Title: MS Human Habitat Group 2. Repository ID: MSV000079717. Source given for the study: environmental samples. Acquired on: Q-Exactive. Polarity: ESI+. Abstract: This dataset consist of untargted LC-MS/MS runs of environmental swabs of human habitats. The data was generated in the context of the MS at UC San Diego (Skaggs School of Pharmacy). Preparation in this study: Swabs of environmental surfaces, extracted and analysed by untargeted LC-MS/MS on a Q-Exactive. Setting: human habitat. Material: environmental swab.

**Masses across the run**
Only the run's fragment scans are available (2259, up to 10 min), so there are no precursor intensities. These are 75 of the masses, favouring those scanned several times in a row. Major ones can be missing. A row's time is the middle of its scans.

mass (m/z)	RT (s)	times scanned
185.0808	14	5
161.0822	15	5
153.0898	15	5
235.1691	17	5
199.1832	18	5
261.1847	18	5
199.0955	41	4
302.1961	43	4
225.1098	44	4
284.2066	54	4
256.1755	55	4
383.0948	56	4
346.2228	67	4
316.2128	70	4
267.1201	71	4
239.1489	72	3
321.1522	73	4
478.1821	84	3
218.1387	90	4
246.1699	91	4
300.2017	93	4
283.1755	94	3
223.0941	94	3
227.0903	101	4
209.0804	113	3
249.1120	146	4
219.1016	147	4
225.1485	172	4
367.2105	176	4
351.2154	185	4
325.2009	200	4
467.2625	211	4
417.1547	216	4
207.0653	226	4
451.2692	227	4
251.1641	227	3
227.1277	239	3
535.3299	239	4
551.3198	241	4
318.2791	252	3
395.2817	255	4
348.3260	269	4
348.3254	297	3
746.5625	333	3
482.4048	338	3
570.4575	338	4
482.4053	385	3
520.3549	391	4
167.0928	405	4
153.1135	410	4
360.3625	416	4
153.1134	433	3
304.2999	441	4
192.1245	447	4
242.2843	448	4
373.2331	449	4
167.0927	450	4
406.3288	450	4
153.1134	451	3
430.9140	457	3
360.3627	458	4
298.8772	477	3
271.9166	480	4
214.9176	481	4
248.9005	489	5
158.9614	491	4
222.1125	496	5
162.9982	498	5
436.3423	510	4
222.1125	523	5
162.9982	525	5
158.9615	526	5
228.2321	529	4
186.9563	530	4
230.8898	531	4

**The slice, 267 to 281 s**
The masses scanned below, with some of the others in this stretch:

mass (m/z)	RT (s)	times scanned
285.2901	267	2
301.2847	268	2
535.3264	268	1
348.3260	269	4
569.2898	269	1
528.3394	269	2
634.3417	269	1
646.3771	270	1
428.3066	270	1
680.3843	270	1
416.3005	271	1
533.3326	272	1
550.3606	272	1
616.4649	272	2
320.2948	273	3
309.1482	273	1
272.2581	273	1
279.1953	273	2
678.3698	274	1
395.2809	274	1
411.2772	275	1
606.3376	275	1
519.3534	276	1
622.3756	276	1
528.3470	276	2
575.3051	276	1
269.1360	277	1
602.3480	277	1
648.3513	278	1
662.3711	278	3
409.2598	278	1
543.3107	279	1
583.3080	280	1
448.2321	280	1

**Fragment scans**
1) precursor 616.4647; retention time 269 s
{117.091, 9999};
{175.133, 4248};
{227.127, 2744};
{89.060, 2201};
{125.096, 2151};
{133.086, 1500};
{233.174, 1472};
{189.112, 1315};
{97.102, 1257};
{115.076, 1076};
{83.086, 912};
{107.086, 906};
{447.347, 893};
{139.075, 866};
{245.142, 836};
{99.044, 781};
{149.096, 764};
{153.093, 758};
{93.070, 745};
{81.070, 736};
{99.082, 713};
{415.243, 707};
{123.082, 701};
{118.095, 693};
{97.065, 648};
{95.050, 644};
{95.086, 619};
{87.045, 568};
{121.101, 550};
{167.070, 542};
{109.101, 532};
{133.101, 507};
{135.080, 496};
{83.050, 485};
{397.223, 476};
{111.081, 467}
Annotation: [M+NH4]+ of C30H62O11; a weak lead is PPG (10), CC(O)COC(C)COC(C)COC(C)COC(C)COC(C)COC(C)COC(C)COC(C)COC(C)CO or something close to it. A better scan would help confirm this. Confidence 0.65.
Peak formulas, by exact mass:
81.070 = C6H9+
83.050 = C5H7O+
83.086 = C6H11+
87.045 = C4H7O2+
89.060 = C4H9O2+
93.070 = C7H9+
95.050 = C6H7O+
95.086 = C7H11+
97.065 = C6H9O+
97.102 = C7H13+
99.044 = C5H7O2+
107.086 = C8H11+
109.101 = C8H13+
111.081 = C7H11O+
115.076 = C6H11O2+
117.091 = C6H13O2+
121.101 = C9H13+
125.096 = C8H13O+
135.080 = C9H11O+
139.075 = C8H11O2+
149.096 = C10H13O+
167.070 = C9H11O3+
175.133 = C9H19O3+
189.112 = C9H17O4+
227.127 = C12H19O4+
233.174 = C12H25O4+
Structure candidates for C30H62O11 [M+NH4]+, most likely first:
PPG (10), CC(O)COC(C)COC(C)COC(C)COC(C)COC(C)COC(C)COC(C)COC(C)COC(C)CO (0.34)
CC(O)COC(C)COC(C)COC(C)COC(C)COCC(C)OCC(C)OCC(C)OCC(C)OCC(C)O (0.03)
something else (0.63)

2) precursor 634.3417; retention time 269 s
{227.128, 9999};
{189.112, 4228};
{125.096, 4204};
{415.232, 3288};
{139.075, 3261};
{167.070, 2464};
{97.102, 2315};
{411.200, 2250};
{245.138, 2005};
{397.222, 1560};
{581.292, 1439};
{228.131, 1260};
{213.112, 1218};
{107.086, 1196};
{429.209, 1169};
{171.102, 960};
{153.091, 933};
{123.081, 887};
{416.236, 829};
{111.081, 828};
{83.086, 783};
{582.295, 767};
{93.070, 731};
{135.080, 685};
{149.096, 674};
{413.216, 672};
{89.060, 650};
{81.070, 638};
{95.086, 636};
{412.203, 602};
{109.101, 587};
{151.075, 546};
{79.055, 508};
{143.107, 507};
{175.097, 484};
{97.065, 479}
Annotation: Best ion formula, uncertain: C30H52NO13+. Confidence 0.69.
Peak formulas, by exact mass:
79.055 = C6H7+
81.070 = C6H9+
83.086 = C6H11+
89.060 = C4H9O2+
93.070 = C7H9+
95.086 = C7H11+
97.065 = C6H9O+
97.102 = C7H13+
107.086 = C8H11+
109.101 = C8H13+
111.081 = C7H11O+
123.081 = C8H11O+
125.096 = C8H13O+
135.080 = C9H11O+
139.075 = C8H11O2+
143.107 = C8H15O2+
149.096 = C10H13O+
151.075 = C9H11O2+
153.091 = C9H13O2+
167.070 = C9H11O3+
171.102 = C9H15O3+
175.097 = C8H15O4+
189.112 = C9H17O4+
213.112 = C11H17O4+
227.128 = C12H19O4+
245.138 = C12H21O5+
397.222 = C21H33O7+
413.216 = C21H33O8+
415.232 = C21H35O8+

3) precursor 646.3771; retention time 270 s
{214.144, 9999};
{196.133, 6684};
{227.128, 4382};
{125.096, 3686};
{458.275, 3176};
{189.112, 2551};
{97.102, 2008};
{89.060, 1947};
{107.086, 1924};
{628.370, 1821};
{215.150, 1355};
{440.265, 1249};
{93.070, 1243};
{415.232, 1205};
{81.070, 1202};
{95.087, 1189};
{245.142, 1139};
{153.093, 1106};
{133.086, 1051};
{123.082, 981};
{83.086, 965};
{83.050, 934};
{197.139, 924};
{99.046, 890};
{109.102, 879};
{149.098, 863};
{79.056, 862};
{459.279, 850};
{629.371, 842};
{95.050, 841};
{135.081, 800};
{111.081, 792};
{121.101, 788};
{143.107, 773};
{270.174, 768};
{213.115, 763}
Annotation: Ion C32H56NO12+, likely [M+H]+ of C32H55NO12; structure open. Confidence 0.96. Likely class: Glycerolipids.
Peak formulas, by exact mass:
81.070 = C6H9+
83.050 = C5H7O+
83.086 = C6H11+
89.060 = C4H9O2+
93.070 = C7H9+
95.050 = C6H7O+
97.102 = C7H13+
107.086 = C8H11+
109.102 = C8H13+
111.081 = C7H11O+
121.101 = C9H13+
125.096 = C8H13O+
135.081 = C9H11O+
143.107 = C8H15O2+
189.112 = C9H17O4+
196.133 = C11H18NO2+
214.144 = C11H20NO3+
227.128 = C12H19O4+
245.142 = C15H19NO2+•
415.232 = C21H35O8+
440.265 = C23H38NO7+
458.275 = C23H40NO8+
628.370 = C32H54NO11+ loss of H2O

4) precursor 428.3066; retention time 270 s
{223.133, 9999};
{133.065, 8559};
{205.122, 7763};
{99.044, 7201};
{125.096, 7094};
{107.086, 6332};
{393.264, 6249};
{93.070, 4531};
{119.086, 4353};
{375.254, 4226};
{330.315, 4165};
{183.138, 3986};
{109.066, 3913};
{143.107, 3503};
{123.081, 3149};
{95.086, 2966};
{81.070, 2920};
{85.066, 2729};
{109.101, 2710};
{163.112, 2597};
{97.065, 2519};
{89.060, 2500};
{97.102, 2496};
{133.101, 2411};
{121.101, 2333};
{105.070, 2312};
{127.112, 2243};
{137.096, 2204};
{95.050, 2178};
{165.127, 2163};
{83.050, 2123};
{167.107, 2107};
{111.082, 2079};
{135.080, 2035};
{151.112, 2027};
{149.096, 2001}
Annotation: Small ions: 165.127 C11H17O+, 163.112 C11H15O+, 151.112 C10H15O+, 149.096 C10H13O+, 143.107 C8H15O2+, 137.096 C9H13O+, 135.080 C9H11O+, 127.112 C8H15O+, 125.096 C8H13O+, 123.081 C8H11O+, 121.101 C9H13+, 119.086 C9H11+, 109.101 C8H13+, 107.086 C8H11+, 105.070 C8H9+, 99.044 C5H7O2+, 97.102 C7H13+, 97.065 C6H9O+, 95.086 C7H11+, 95.050 C6H7O+, 93.070 C7H9+, 89.060 C4H9O2+, 83.050 C5H7O+, 81.070 C6H9+.

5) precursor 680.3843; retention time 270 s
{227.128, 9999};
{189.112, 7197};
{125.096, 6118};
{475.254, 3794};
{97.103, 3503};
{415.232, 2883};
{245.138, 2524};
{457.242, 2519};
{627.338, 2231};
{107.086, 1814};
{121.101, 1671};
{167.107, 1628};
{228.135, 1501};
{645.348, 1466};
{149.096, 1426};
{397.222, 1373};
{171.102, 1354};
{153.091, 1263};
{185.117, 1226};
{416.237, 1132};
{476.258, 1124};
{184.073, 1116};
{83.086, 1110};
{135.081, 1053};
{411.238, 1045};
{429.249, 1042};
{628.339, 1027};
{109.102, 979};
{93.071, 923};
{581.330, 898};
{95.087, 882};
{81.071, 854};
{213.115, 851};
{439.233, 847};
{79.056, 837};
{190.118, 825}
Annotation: Best ion formula, uncertain: C32H58NO14+.
Peak formulas, by exact mass:
83.086 = C6H11+
107.086 = C8H11+
109.102 = C8H13+
121.101 = C9H13+
125.096 = C8H13O+
135.081 = C9H11O+
149.096 = C10H13O+
153.091 = C9H13O2+
167.107 = C10H15O2+
171.102 = C9H15O3+
185.117 = C10H17O3+
189.112 = C9H17O4+
227.128 = C12H19O4+
245.138 = C12H21O5+
397.222 = C21H33O7+
411.238 = C22H35O7+
415.232 = C21H35O8+
429.249 = C22H37O8+
457.242 = C23H37O9+
475.254 = C23H39O10+
581.330 = C31H49O10+
627.338 = C32H51O12+ loss of 2 H2O + NH3
645.348 = C32H53O13+ loss of H2O + NH3

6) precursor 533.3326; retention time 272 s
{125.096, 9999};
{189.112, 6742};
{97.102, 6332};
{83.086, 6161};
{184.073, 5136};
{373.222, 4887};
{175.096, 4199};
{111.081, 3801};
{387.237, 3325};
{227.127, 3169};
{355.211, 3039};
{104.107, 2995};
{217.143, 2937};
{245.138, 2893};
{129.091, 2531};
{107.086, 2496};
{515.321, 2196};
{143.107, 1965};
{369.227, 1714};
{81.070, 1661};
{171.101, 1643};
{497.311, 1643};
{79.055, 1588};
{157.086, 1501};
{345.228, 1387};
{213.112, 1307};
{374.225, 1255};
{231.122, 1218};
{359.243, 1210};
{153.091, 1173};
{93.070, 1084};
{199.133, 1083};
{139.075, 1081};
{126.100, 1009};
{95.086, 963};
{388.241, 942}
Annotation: Formula candidates: C28H45N4O6+, score 0.12. Mass differences fit H2O to 515.321, 2 H2O to 497.311. Small ions: 157.086 C8H13O3+, 143.107 C8H15O2+, 129.091 C7H13O2+, 125.096 C8H13O+, 111.081 C7H11O+, 107.086 C8H11+, 104.107 C5H14NO+, 97.102 C7H13+, 95.086 C7H11+, 93.070 C7H9+, 83.086 C6H11+, 81.070 C6H9+, 79.055 C6H7+.

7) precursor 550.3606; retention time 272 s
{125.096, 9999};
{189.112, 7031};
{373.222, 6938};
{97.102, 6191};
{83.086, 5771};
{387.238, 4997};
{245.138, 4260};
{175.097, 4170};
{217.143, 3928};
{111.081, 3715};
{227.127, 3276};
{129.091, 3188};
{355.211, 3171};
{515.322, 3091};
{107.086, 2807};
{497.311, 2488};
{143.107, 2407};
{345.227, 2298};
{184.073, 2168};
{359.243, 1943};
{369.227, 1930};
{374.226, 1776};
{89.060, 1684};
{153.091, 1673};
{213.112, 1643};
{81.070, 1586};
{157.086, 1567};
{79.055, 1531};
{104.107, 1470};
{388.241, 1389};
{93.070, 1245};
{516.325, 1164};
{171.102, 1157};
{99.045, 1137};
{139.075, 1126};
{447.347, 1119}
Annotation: Formula candidates: C27H52NO10+, score 0.08. Small ions: 171.102 C9H15O3+, 157.086 C8H13O3+, 143.107 C8H15O2+, 129.091 C7H13O2+, 125.096 C8H13O+, 111.081 C7H11O+, 107.086 C8H11+, 104.107 C5H14NO+, 99.045 C5H7O2+, 97.102 C7H13+, 93.070 C7H9+, 89.060 C4H9O2+, 83.086 C6H11+, 81.070 C6H9+, 79.055 C6H7+.

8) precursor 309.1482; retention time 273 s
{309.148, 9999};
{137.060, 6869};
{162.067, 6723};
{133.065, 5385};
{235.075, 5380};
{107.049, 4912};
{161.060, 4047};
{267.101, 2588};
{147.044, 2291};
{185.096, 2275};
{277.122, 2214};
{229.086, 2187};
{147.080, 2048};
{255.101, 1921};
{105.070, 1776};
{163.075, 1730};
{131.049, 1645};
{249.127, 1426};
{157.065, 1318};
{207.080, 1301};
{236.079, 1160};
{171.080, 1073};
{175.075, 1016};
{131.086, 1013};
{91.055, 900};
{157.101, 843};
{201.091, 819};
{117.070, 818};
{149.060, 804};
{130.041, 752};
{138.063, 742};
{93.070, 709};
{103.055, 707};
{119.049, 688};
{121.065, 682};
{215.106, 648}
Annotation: Composition C20H21O3+; not identified further. Confidence 0.98.
Peak formulas, by exact mass:
91.055 = C7H7+
93.070 = C7H9+
103.055 = C8H7+
105.070 = C8H9+
107.049 = C7H7O+
117.070 = C9H9+
119.049 = C8H7O+
121.065 = C8H9O+
130.041 = C9H6O+•
131.049 = C9H7O+
131.086 = C10H11+
133.065 = C9H9O+
137.060 = C8H9O2+
147.044 = C9H7O2+
147.080 = C10H11O+
149.060 = C9H9O2+
157.065 = C11H9O+
157.101 = C12H13+
161.060 = C10H9O2+
162.067 = C10H10O2+•
163.075 = C10H11O2+
171.080 = C12H11O+
175.075 = C11H11O2+
185.096 = C13H13O+
201.091 = C13H13O2+
207.080 = C15H11O+
215.106 = C14H15O2+ loss of C6H6O
229.086 = C14H13O3+ loss of C6H8
235.075 = C16H11O2+ loss of C4H10O
249.127 = C18H17O+ loss of C2H4O2
255.101 = C16H15O3+ loss of C4H6
267.101 = C17H15O3+ loss of C3H6
277.122 = C19H17O2+ loss of CH4O
309.148 = C20H21O3+ (precursor)

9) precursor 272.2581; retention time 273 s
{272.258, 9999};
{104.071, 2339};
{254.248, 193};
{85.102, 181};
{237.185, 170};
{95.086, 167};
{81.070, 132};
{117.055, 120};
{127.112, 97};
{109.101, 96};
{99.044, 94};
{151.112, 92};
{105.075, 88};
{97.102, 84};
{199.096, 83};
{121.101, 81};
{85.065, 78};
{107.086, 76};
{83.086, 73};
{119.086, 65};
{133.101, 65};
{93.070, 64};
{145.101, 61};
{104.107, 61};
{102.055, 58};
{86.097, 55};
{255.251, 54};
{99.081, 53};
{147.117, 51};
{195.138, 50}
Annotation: Composition C16H34NO2+; not identified further. Confidence 1.00.
Peak formulas, by exact mass:
81.070 = C6H9+
85.102 = C6H13+
95.086 = C7H11+
99.044 = C5H7O2+
104.071 = C4H10NO2+
109.101 = C8H13+
127.112 = C8H15O+
254.248 = C16H32NO+ loss of H2O
272.258 = C16H34NO2+ (precursor)

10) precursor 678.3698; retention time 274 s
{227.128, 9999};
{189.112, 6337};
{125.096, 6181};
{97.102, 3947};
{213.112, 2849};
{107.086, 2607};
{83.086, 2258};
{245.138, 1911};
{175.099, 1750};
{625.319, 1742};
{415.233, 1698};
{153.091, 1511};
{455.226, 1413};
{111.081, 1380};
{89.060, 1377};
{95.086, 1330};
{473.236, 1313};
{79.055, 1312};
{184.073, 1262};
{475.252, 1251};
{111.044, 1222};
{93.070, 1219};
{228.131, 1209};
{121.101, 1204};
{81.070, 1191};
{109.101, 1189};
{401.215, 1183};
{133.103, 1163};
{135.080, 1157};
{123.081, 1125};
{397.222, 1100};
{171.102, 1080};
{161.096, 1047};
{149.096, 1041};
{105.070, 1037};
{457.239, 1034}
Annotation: Best ion formula, uncertain: C32H56NO14+. Another ion of the same compound would help confirm this. Confidence 0.64.
Peak formulas, by exact mass:
79.055 = C6H7+
81.070 = C6H9+
83.086 = C6H11+
89.060 = C4H9O2+
93.070 = C7H9+
95.086 = C7H11+
97.102 = C7H13+
105.070 = C8H9+
107.086 = C8H11+
109.101 = C8H13+
111.044 = C6H7O2+
111.081 = C7H11O+
121.101 = C9H13+
123.081 = C8H11O+
125.096 = C8H13O+
135.080 = C9H11O+
149.096 = C10H13O+
153.091 = C9H13O2+
161.096 = C11H13O+
171.102 = C9H15O3+
175.099 = C11H13NO+•
189.112 = C9H17O4+
213.112 = C11H17O4+
227.128 = C12H19O4+
245.138 = C12H21O5+
397.222 = C21H33O7+
415.233 = C21H35O8+
455.226 = C23H35O9+

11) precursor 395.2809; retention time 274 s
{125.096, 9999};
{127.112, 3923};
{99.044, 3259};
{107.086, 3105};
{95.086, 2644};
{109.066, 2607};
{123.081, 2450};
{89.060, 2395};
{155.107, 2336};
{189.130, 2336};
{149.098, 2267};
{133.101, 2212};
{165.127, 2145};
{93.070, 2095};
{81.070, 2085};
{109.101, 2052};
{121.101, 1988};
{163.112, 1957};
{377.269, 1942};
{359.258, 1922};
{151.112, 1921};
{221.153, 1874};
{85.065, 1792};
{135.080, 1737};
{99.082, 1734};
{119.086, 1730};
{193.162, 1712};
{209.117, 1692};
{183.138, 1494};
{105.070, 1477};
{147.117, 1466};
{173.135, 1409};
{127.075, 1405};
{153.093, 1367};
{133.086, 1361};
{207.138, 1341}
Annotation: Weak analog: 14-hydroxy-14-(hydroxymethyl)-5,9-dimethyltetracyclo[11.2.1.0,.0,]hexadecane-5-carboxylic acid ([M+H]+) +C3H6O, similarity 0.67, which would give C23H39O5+. Small ions: 165.127 C11H17O+, 155.107 C9H15O2+, 151.112 C10H15O+, 147.117 C11H15+, 135.080 C9H11O+, 127.112 C8H15O+, 127.075 C7H11O2+, 125.096 C8H13O+, 123.081 C8H11O+, 121.101 C9H13+, 119.086 C9H11+, 109.101 C8H13+, 107.086 C8H11+, 105.070 C8H9+, 99.044 C5H7O2+, 95.086 C7H11+, 93.070 C7H9+, 89.060 C4H9O2+, 85.065 C5H9O+, 81.070 C6H9+.

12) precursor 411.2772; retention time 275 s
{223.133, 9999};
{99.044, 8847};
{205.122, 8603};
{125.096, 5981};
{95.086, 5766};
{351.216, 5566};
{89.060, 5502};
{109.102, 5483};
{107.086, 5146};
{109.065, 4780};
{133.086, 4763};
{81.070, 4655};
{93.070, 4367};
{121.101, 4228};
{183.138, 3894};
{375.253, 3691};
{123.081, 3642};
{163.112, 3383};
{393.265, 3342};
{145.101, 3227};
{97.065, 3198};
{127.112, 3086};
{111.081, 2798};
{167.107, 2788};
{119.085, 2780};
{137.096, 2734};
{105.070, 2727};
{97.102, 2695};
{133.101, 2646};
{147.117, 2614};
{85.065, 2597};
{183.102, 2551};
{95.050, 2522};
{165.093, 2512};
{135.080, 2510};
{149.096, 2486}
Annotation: Formula candidates: C20H43O6S+, score 0.12. Small ions: 163.112 C11H15O+, 149.096 C10H13O+, 147.117 C11H15+, 145.101 C11H13+, 137.096 C9H13O+, 135.080 C9H11O+, 127.112 C8H15O+, 125.096 C8H13O+, 123.081 C8H11O+, 121.101 C9H13+, 119.085 C9H11+, 111.081 C7H11O+, 109.102 C8H13+, 109.065 C7H9O+, 107.086 C8H11+, 105.070 C8H9+, 99.044 C5H7O2+, 97.102 C7H13+, 97.065 C6H9O+, 95.086 C7H11+, 95.050 C6H7O+, 93.070 C7H9+, 89.060 C4H9O2+, 85.065 C5H9O+, 81.070 C6H9+.

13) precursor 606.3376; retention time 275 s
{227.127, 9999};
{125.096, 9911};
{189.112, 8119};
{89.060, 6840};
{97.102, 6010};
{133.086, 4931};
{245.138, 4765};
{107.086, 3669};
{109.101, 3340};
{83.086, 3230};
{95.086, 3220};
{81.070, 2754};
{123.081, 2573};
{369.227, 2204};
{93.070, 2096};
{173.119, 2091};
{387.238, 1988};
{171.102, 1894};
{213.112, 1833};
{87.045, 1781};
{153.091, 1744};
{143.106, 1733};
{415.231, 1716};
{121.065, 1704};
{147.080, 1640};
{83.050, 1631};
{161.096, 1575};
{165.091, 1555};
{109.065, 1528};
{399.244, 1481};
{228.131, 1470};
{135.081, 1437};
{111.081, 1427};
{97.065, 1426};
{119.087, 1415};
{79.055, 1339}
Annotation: Formula candidates: C31H48N3O9+, score 0.21. Small ions: 171.102 C9H15O3+, 135.081 C9H11O+, 125.096 C8H13O+, 123.081 C8H11O+, 121.065 C8H9O+, 111.081 C7H11O+, 109.101 C8H13+, 109.065 C7H9O+, 107.086 C8H11+, 97.102 C7H13+, 97.065 C6H9O+, 95.086 C7H11+, 93.070 C7H9+, 89.060 C4H9O2+, 87.045 C4H7O2+, 83.086 C6H11+, 83.050 C5H7O+, 81.070 C6H9+, 79.055 C6H7+.

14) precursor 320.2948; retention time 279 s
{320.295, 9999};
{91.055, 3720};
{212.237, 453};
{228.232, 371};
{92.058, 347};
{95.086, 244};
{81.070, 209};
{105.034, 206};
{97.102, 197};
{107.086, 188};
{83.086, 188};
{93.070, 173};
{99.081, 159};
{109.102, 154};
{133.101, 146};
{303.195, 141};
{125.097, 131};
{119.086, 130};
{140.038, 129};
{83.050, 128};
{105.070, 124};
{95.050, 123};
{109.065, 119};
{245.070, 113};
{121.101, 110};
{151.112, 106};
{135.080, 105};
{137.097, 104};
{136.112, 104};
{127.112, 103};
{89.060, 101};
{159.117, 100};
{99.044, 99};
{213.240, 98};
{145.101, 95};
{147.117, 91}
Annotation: Ion C21H38NO+, likely [M]+ of C21H38NO; structure open. Confidence 0.78. Likely class: Benzene and substituted derivatives.
Peak formulas, by exact mass:
81.070 = C6H9+
83.086 = C6H11+
91.055 = C7H7+
93.070 = C7H9+
95.086 = C7H11+
97.102 = C7H13+
99.081 = C6H11O+
105.034 = C7H5O+
107.086 = C8H11+
109.102 = C8H13+
212.237 = C14H30N+
228.232 = C14H30NO+ loss of C7H8
320.295 = C21H38NO+ (precursor)
Structure candidates for C21H38NO [M]+, most likely first:
benzyl-(2-hydroxydodecyl)-dimethylazanium, CCCCCCCCCCC(O)C[N+](C)(C)Cc1ccccc1 (0.41)
something else (0.59)

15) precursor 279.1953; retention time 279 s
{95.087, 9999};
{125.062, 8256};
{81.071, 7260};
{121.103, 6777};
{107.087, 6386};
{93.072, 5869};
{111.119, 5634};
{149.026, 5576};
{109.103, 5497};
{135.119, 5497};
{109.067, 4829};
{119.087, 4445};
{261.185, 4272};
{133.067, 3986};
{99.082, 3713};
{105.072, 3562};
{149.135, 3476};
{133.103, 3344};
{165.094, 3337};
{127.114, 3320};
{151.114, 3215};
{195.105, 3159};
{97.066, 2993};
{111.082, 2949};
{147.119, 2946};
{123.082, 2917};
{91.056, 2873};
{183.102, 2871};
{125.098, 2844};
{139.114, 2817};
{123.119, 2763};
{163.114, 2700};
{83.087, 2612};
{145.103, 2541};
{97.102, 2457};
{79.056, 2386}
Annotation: Mass differences fit H2O to 261.185. Small ions: 97.102 C7H13+.

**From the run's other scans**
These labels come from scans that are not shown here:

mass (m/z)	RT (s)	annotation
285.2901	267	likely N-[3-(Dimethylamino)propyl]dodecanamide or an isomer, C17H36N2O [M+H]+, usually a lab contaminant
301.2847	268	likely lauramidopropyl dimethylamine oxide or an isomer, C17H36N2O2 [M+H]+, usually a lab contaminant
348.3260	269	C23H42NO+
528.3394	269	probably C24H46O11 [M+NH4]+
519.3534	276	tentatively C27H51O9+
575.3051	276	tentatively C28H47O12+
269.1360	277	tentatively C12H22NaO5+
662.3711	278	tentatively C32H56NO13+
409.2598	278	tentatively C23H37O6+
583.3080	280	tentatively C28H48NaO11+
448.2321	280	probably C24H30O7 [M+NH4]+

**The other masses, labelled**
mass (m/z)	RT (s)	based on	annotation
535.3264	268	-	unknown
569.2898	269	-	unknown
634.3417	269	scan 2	tentatively C30H52NO13+
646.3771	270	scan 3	probably C32H55NO12 [M+H]+
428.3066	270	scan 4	unknown
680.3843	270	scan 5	tentatively C32H58NO14+
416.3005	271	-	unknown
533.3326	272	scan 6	unknown
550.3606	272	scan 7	unknown
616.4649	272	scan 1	tentatively PPG (10) or an isomer, C30H62O11 [M+NH4]+, usually a lab contaminant
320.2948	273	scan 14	probably C21H38NO [M]+
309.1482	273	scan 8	C20H21O3+
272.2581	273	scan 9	C16H34NO2+
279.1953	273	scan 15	unknown
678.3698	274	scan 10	tentatively C32H56NO14+
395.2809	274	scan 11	unknown
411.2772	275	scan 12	unknown
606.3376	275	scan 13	unknown
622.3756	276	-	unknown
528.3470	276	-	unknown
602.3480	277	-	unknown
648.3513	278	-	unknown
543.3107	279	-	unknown